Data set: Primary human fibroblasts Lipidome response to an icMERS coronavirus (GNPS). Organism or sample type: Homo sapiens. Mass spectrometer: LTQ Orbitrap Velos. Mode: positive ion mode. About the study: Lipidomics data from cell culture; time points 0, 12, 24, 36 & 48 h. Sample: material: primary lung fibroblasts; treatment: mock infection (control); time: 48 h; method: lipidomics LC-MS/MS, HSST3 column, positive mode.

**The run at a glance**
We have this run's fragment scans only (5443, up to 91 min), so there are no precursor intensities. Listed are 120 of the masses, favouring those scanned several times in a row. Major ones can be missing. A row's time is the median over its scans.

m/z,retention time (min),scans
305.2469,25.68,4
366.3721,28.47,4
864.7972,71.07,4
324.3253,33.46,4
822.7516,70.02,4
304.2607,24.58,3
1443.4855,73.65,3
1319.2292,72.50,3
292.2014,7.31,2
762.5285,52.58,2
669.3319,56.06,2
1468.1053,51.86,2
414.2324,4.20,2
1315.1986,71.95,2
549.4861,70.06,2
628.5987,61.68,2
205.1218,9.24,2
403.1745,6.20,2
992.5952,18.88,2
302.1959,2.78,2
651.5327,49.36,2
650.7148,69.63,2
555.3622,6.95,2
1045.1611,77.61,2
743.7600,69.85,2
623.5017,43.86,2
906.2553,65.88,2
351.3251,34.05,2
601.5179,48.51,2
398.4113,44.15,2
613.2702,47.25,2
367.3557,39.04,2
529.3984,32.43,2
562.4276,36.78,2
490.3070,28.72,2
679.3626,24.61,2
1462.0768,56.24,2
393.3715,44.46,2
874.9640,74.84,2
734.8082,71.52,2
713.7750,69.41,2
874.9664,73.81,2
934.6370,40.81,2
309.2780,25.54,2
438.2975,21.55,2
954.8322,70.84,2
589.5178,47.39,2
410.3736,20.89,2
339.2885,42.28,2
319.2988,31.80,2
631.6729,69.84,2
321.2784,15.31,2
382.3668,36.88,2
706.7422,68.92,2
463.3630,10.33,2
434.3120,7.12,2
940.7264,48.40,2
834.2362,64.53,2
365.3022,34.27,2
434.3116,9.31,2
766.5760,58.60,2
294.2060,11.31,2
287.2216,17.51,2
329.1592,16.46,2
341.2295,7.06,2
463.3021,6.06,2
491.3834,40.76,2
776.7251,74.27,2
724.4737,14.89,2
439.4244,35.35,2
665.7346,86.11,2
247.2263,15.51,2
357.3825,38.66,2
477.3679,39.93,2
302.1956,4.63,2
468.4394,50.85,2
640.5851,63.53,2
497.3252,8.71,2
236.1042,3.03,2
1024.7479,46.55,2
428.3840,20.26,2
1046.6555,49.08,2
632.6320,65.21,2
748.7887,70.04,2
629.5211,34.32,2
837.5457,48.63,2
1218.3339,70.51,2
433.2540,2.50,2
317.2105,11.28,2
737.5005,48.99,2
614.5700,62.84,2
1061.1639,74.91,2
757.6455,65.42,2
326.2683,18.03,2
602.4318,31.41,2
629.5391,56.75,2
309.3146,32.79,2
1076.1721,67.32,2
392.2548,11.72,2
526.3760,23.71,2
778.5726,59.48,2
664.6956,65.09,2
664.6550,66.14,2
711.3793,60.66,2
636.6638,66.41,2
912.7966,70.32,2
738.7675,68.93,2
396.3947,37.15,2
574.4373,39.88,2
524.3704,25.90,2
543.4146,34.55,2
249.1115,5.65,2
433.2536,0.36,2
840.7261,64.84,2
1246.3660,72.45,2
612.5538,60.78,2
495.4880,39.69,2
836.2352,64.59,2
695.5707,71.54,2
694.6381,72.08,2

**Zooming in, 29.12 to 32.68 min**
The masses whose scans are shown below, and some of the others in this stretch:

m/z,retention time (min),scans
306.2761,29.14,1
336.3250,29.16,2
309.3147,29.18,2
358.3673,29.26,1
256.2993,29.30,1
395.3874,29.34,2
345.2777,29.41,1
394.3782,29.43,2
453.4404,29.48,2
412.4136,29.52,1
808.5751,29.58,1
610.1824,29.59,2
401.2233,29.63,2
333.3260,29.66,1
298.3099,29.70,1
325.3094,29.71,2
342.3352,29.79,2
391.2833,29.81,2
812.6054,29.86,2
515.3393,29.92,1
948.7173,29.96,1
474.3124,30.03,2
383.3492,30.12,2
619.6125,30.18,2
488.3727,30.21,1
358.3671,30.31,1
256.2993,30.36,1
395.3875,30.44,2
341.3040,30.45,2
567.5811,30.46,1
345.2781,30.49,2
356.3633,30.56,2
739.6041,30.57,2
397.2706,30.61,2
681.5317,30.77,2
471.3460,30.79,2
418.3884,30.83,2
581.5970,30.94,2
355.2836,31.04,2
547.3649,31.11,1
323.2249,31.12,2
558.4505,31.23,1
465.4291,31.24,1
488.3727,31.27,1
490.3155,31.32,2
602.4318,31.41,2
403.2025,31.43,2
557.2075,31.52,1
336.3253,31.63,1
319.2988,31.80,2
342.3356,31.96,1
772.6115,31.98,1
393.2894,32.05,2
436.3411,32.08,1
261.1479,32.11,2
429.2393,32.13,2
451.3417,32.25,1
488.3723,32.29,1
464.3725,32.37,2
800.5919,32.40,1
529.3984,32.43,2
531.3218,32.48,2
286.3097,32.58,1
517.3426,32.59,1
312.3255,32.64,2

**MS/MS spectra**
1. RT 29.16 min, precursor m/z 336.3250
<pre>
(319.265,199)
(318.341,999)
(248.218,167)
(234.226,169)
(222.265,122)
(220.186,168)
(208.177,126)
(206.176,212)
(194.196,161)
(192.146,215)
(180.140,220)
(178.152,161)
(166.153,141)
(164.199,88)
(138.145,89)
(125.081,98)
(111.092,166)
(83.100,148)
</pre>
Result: Composition C22H42NO+; not identified further. This scan alone may not settle the call. Much of the strong signal is not assigned to this ion.

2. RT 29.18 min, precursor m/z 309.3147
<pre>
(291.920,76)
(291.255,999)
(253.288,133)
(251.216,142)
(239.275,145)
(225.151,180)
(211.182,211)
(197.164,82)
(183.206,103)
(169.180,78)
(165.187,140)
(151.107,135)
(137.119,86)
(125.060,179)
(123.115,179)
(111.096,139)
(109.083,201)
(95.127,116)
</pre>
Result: Composition C21H41O+; not identified further. This scan alone may not settle the call. Much of the strong signal is not assigned to this ion.

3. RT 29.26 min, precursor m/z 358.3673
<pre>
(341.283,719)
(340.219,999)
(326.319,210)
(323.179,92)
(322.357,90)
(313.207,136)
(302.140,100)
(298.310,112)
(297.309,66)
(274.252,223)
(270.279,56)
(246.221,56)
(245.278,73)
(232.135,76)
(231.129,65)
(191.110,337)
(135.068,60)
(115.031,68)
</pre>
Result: Best ion formula, uncertain: C22H48NO2+.

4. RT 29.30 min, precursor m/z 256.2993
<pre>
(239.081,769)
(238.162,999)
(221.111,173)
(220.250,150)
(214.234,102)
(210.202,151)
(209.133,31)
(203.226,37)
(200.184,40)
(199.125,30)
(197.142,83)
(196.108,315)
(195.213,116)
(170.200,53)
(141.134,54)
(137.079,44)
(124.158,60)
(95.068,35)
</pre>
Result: Best ion formula, uncertain: C17H38N+. Much of the strong signal is not assigned to this ion.

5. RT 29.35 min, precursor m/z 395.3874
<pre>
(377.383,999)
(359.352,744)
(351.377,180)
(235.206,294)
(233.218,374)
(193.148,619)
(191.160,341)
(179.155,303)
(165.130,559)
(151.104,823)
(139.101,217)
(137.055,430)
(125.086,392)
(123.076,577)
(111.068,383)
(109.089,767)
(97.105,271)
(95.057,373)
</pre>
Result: Composition C26H51O2+; not identified further. This scan alone may not settle the call. Much of the strong signal is not assigned to this ion.

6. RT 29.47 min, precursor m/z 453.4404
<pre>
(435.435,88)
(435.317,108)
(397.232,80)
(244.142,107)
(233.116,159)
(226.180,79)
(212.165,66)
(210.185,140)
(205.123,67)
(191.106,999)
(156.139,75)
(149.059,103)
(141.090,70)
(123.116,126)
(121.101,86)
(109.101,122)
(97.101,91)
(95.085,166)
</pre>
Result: Best ion formula, uncertain: C28H57N2O2+. This scan alone may not settle the call.

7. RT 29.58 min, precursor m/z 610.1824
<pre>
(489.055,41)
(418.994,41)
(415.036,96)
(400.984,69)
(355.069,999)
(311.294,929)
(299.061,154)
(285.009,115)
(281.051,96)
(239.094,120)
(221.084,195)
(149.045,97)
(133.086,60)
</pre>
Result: Reads as siloxane background ion. Confidence 0.95.

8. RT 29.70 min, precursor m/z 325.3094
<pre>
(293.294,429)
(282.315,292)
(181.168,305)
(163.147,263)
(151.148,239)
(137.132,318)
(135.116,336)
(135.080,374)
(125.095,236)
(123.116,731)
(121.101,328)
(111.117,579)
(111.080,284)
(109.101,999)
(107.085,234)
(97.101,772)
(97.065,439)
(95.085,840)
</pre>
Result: C21H41O2+; most likely C21H40O2 as [M+H]+. No structure assigned. Confidence 0.87.
Assigned peaks: 95.085 = C7H11+; 97.065 = C6H9O+; 97.101 = C7H13+; 107.085 = C8H11+; 109.101 = C8H13+; 111.080 = C7H11O+; 111.117 = C8H15+; 121.101 = C9H13+; 123.116 = C9H15+; 125.095 = C8H13O+; 135.116 = C10H15+; 137.132 = C10H17+; 151.148 = C11H19+; 163.147 = C12H19+

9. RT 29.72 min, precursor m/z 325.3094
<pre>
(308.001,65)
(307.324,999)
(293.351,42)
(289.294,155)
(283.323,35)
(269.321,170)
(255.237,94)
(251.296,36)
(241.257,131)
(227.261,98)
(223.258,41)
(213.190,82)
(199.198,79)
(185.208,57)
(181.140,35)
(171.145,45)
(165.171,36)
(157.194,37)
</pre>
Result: Composition C21H41O2+; not identified further. This scan alone may not settle the call. Much of the strong signal is not assigned to this ion.

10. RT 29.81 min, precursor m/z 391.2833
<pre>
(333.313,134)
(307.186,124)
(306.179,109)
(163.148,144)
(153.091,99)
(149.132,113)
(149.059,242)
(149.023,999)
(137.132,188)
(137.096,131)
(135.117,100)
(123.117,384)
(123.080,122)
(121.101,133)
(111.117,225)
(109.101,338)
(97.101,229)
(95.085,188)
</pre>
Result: Best ion formula, uncertain: C24H39O4+. Confidence 0.86.
Assigned peaks: 95.085 = C7H11+; 97.101 = C7H13+; 109.101 = C8H13+; 111.117 = C8H15+; 121.101 = C9H13+; 123.080 = C8H11O+; 123.117 = C9H15+; 135.117 = C10H15+; 137.096 = C9H13O+; 137.132 = C10H17+; 149.023 = C8H5O3+; 149.059 = C9H9O2+; 149.132 = C11H17+; 153.091 = C9H13O2+; 163.148 = C12H19+

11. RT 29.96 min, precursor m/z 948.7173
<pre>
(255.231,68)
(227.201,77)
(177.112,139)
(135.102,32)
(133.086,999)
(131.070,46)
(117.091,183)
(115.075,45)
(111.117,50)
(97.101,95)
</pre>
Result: C48H102NO16+; most likely C48H98O16 as [M+NH4]+. No structure assigned. Confidence 0.90. Likely class: Organooxygen compounds.
Chance of each structure for C48H98O16 [M+NH4]+: CCCCCCCCCCCCCCCCCCOCCOCCOCCOCCOCCOCCOCCOCCOCCOCCOCCOCCOCCOCCOCCO 60%; not listed 40%
Assigned peaks: 97.101 = C7H13+; 111.117 = C8H15+; 115.075 = C6H11O2+; 117.091 = C6H13O2+; 131.070 = C6H11O3+; 133.086 = C6H13O3+; 177.112 = C8H17O4+; 227.201 = C14H27O2+; 255.231 = C16H31O2+

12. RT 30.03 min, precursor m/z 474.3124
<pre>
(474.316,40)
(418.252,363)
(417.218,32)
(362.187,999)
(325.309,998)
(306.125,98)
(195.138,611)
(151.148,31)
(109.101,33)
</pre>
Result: Precursor loses C4H8 to 418.252. Ranked ion formulas (unconfirmed): C28H45NO3P+, score 0.09. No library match.

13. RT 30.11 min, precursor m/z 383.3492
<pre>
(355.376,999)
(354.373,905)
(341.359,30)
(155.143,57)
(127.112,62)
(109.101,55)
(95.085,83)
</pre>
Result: Fragments with one fitting formula: 109.101 C8H13+, 95.085 C7H11+. No confident formula. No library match.

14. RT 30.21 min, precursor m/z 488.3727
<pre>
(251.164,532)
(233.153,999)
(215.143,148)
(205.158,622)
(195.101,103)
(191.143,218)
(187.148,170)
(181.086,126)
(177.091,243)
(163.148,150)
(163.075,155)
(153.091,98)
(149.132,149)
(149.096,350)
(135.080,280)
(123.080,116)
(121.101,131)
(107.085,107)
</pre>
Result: C30H50NO4+; most likely C30H46O4 as [M+NH4]+. No structure assigned. Confidence 0.96.
Assigned peaks: 107.085 = C8H11+; 121.101 = C9H13+; 123.080 = C8H11O+; 135.080 = C9H11O+; 149.096 = C10H13O+; 149.132 = C11H17+; 153.091 = C9H13O2+; 163.075 = C10H11O2+; 163.148 = C12H19+; 177.091 = C11H13O2+; 181.086 = C10H13O3+; 187.148 = C14H19+; 191.143 = C13H19O+; 195.101 = C11H15O3+; 205.158 = C14H21O+; 215.143 = C15H19O+; 233.153 = C15H21O2+; 251.164 = C15H23O3+

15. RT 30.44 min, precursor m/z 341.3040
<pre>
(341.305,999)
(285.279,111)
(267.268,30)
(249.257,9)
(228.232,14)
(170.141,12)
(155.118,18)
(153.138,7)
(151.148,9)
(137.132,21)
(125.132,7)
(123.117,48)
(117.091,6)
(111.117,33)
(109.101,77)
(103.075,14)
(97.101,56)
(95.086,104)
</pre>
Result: Likely the lipid MG 18:0 (C21H42O4, [M+H-H2O]+). Confidence 0.83.
Assigned peaks: 95.086 = C7H11+; 97.101 = C7H13+; 103.075 = C5H11O2+; 109.101 = C8H13+; 111.117 = C8H15+; 117.091 = C6H13O2+; 123.117 = C9H15+; 125.132 = C9H17+; 137.132 = C10H17+; 151.148 = C11H19+; 249.257 = C18H33+; 267.268 = C18H35O+; 285.279 = C18H37O2+; 341.305 = C21H41O3+ (precursor)

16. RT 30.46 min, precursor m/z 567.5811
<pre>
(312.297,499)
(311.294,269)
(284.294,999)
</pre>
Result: Composition C36H75N2O2+; not identified further. Confidence 0.94.
Assigned peaks: 284.294 = C18H38NO+; 311.294 = C20H39O2+

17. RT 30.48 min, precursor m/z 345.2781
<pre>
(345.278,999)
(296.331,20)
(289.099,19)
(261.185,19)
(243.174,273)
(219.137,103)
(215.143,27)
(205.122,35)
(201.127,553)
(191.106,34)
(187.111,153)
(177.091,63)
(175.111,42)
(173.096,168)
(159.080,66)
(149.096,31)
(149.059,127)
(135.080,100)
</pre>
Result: Level 4: C23H37O2+.
Assigned peaks: 135.080 = C9H11O+; 149.059 = C9H9O2+; 149.096 = C10H13O+; 159.080 = C11H11O+; 173.096 = C12H13O+; 175.111 = C12H15O+; 177.091 = C11H13O2+; 187.111 = C13H15O+; 191.106 = C12H15O2+; 201.127 = C14H17O+; 205.122 = C13H17O2+; 215.143 = C15H19O+; 219.137 = C14H19O2+; 243.174 = C17H23O+; 345.278 = C23H37O2+ (precursor)

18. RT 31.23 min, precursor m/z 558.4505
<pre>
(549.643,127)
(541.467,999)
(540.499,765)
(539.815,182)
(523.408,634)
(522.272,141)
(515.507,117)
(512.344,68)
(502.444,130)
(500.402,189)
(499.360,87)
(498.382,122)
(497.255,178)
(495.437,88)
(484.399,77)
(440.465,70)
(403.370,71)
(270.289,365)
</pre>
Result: Best ion formula, uncertain: C35H60NO4+. Much of the strong signal is not assigned to this ion.

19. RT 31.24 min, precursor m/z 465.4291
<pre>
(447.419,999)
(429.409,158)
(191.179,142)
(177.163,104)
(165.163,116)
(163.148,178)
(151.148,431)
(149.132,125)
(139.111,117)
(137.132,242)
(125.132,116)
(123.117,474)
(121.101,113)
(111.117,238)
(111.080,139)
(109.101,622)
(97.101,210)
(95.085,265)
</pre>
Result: Composition C30H57O3+; not identified further. Confidence 0.97.
Assigned peaks: 95.085 = C7H11+; 97.101 = C7H13+; 109.101 = C8H13+; 111.080 = C7H11O+; 111.117 = C8H15+; 121.101 = C9H13+; 123.117 = C9H15+; 125.132 = C9H17+; 137.132 = C10H17+; 139.111 = C9H15O+; 149.132 = C11H17+; 151.148 = C11H19+; 163.148 = C12H19+; 165.163 = C12H21+; 177.163 = C13H21+; 191.179 = C14H23+; 429.409 = C30H53O+; 447.419 = C30H55O2+

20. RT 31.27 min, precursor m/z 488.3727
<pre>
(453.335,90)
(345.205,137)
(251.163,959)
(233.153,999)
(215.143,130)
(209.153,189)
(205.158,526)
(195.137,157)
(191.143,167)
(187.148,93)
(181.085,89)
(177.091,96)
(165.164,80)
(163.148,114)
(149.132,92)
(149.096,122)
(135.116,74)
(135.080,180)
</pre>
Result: Composition C30H50NO4+; not identified further. Confidence 0.99.
Assigned peaks: 135.080 = C9H11O+; 135.116 = C10H15+; 149.096 = C10H13O+; 149.132 = C11H17+; 163.148 = C12H19+; 165.164 = C12H21+; 177.091 = C11H13O2+; 181.085 = C10H13O3+; 187.148 = C14H19+; 191.143 = C13H19O+; 195.137 = C12H19O2+; 205.158 = C14H21O+; 209.153 = C13H21O2+; 215.143 = C15H19O+; 233.153 = C15H21O2+; 251.163 = C15H23O3+; 345.205 = C21H29O4+; 453.335 = C30H45O3+

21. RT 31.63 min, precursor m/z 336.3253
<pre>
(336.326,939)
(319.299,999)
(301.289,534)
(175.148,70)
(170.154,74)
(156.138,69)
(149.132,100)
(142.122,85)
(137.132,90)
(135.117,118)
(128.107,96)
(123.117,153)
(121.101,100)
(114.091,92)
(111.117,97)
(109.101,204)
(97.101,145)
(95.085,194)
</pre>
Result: Composition C22H42NO+; not identified further. Confidence 0.98.
Assigned peaks: 95.085 = C7H11+; 97.101 = C7H13+; 109.101 = C8H13+; 111.117 = C8H15+; 114.091 = C6H12NO+; 121.101 = C9H13+; 123.117 = C9H15+; 128.107 = C7H14NO+; 135.117 = C10H15+; 137.132 = C10H17+; 142.122 = C8H16NO+; 149.132 = C11H17+; 156.138 = C9H18NO+; 170.154 = C10H20NO+; 175.148 = C13H19+; 301.289 = C22H37+; 319.299 = C22H39O+; 336.326 = C22H42NO+ (precursor)

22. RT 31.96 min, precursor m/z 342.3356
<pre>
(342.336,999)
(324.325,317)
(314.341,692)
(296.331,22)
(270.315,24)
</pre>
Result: C21H44NO2+; most likely C21H43NO2 as [M+H]+. No structure assigned. Confidence 0.89.
Assigned peaks: 314.341 = C20H44NO+; 324.325 = C21H42NO+; 342.336 = C21H44NO2+ (precursor)

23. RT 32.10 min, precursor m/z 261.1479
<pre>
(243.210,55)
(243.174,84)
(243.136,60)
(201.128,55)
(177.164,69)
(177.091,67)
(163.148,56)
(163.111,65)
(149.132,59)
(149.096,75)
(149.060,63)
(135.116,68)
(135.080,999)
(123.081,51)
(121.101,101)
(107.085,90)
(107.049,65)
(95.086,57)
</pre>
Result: Composition C16H21O3+; not identified further. Confidence 0.99.
Assigned peaks: 95.086 = C7H11+; 107.049 = C7H7O+; 107.085 = C8H11+; 121.101 = C9H13+; 123.081 = C8H11O+; 135.080 = C9H11O+; 135.116 = C10H15+; 149.060 = C9H9O2+; 149.096 = C10H13O+; 149.132 = C11H17+; 163.111 = C11H15O+; 163.148 = C12H19+; 177.091 = C11H13O2+; 177.164 = C13H21+; 201.128 = C14H17O+

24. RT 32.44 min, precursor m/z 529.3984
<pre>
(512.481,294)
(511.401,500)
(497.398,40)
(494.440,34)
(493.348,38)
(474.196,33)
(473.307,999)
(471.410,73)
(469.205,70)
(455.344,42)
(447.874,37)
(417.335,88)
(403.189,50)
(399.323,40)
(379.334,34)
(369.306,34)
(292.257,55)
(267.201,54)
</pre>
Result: Best ion formula, uncertain: C32H53N2O4+. This scan alone may not settle the call. Much of the strong signal is not assigned to this ion.

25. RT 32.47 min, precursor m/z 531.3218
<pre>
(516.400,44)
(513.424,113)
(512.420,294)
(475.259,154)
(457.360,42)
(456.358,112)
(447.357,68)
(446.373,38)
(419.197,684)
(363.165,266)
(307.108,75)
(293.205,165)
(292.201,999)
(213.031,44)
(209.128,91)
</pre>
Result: Best ion formula, uncertain: C34H39N6+. This scan alone may not settle the call.

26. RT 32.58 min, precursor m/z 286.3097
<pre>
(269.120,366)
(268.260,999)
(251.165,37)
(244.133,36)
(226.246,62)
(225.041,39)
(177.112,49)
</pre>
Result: Best ion formula, uncertain: C18H40NO+. Much of the strong signal is not assigned to this ion.

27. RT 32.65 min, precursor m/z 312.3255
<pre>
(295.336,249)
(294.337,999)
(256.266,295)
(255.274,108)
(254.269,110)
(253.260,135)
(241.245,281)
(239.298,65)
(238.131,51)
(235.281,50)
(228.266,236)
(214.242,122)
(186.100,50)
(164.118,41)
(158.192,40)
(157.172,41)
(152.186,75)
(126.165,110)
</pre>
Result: Best ion formula, uncertain: C20H42NO+. This scan alone may not settle the call.

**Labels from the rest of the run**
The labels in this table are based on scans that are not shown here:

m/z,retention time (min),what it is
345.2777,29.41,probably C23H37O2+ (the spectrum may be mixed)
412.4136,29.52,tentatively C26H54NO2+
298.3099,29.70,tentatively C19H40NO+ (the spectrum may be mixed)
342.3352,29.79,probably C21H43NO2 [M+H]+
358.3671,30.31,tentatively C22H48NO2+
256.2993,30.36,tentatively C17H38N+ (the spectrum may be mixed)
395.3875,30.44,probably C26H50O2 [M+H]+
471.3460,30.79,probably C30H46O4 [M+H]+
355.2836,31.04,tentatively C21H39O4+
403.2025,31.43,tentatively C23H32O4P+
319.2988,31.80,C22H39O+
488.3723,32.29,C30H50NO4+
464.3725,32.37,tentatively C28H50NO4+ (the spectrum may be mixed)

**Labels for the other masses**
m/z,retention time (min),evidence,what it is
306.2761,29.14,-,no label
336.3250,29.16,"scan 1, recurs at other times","probably C22H42NO+ (the spectrum may be mixed) (perhaps background, or a peak's tail)"
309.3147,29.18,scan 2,probably C21H41O+ (the spectrum may be mixed)
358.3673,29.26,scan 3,tentatively C22H48NO2+
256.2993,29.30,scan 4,tentatively C17H38N+ (the spectrum may be mixed)
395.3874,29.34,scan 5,probably C26H51O2+ (the spectrum may be mixed)
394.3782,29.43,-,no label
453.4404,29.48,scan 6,tentatively C28H57N2O2+
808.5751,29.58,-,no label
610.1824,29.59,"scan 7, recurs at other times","probably a siloxane background ion (perhaps background, or a peak's tail)"
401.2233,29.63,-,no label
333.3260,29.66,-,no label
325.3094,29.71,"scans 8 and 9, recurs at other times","probably C21H40O2 [M+H]+ (perhaps background, or a peak's tail)"
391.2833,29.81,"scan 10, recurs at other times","tentatively C24H39O4+ (perhaps background, or a peak's tail)"
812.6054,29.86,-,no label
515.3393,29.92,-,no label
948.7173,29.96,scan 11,probably C48H98O16 [M+NH4]+
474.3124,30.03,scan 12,no label
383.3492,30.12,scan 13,no label
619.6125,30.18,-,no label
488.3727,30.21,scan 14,probably C30H46O4 [M+NH4]+
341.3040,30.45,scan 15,"likely MG 18:0, C21H42O4 [M+H-H2O]+"
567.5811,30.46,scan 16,C36H75N2O2+
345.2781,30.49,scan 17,C23H37O2+
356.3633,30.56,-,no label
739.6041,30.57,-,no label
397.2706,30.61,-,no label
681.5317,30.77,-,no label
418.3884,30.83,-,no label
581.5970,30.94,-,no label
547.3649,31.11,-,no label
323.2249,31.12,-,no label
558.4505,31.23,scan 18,tentatively C35H60NO4+ (the spectrum may be mixed)
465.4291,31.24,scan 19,C30H57O3+
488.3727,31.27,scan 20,C30H50NO4+
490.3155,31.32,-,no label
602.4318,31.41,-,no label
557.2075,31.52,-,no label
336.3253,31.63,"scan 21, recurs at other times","C22H42NO+ (perhaps background, or a peak's tail)"
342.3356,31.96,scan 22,probably C21H43NO2 [M+H]+
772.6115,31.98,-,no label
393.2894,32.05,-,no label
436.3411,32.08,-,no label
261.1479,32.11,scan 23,C16H21O3+
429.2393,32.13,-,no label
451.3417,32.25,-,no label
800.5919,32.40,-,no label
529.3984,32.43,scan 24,tentatively C32H53N2O4+ (the spectrum may be mixed)
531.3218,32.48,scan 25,tentatively C34H39N6+
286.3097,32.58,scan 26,tentatively C18H40NO+ (the spectrum may be mixed)
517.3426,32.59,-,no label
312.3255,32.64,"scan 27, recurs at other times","tentatively C20H42NO+ (perhaps background, or a peak's tail)"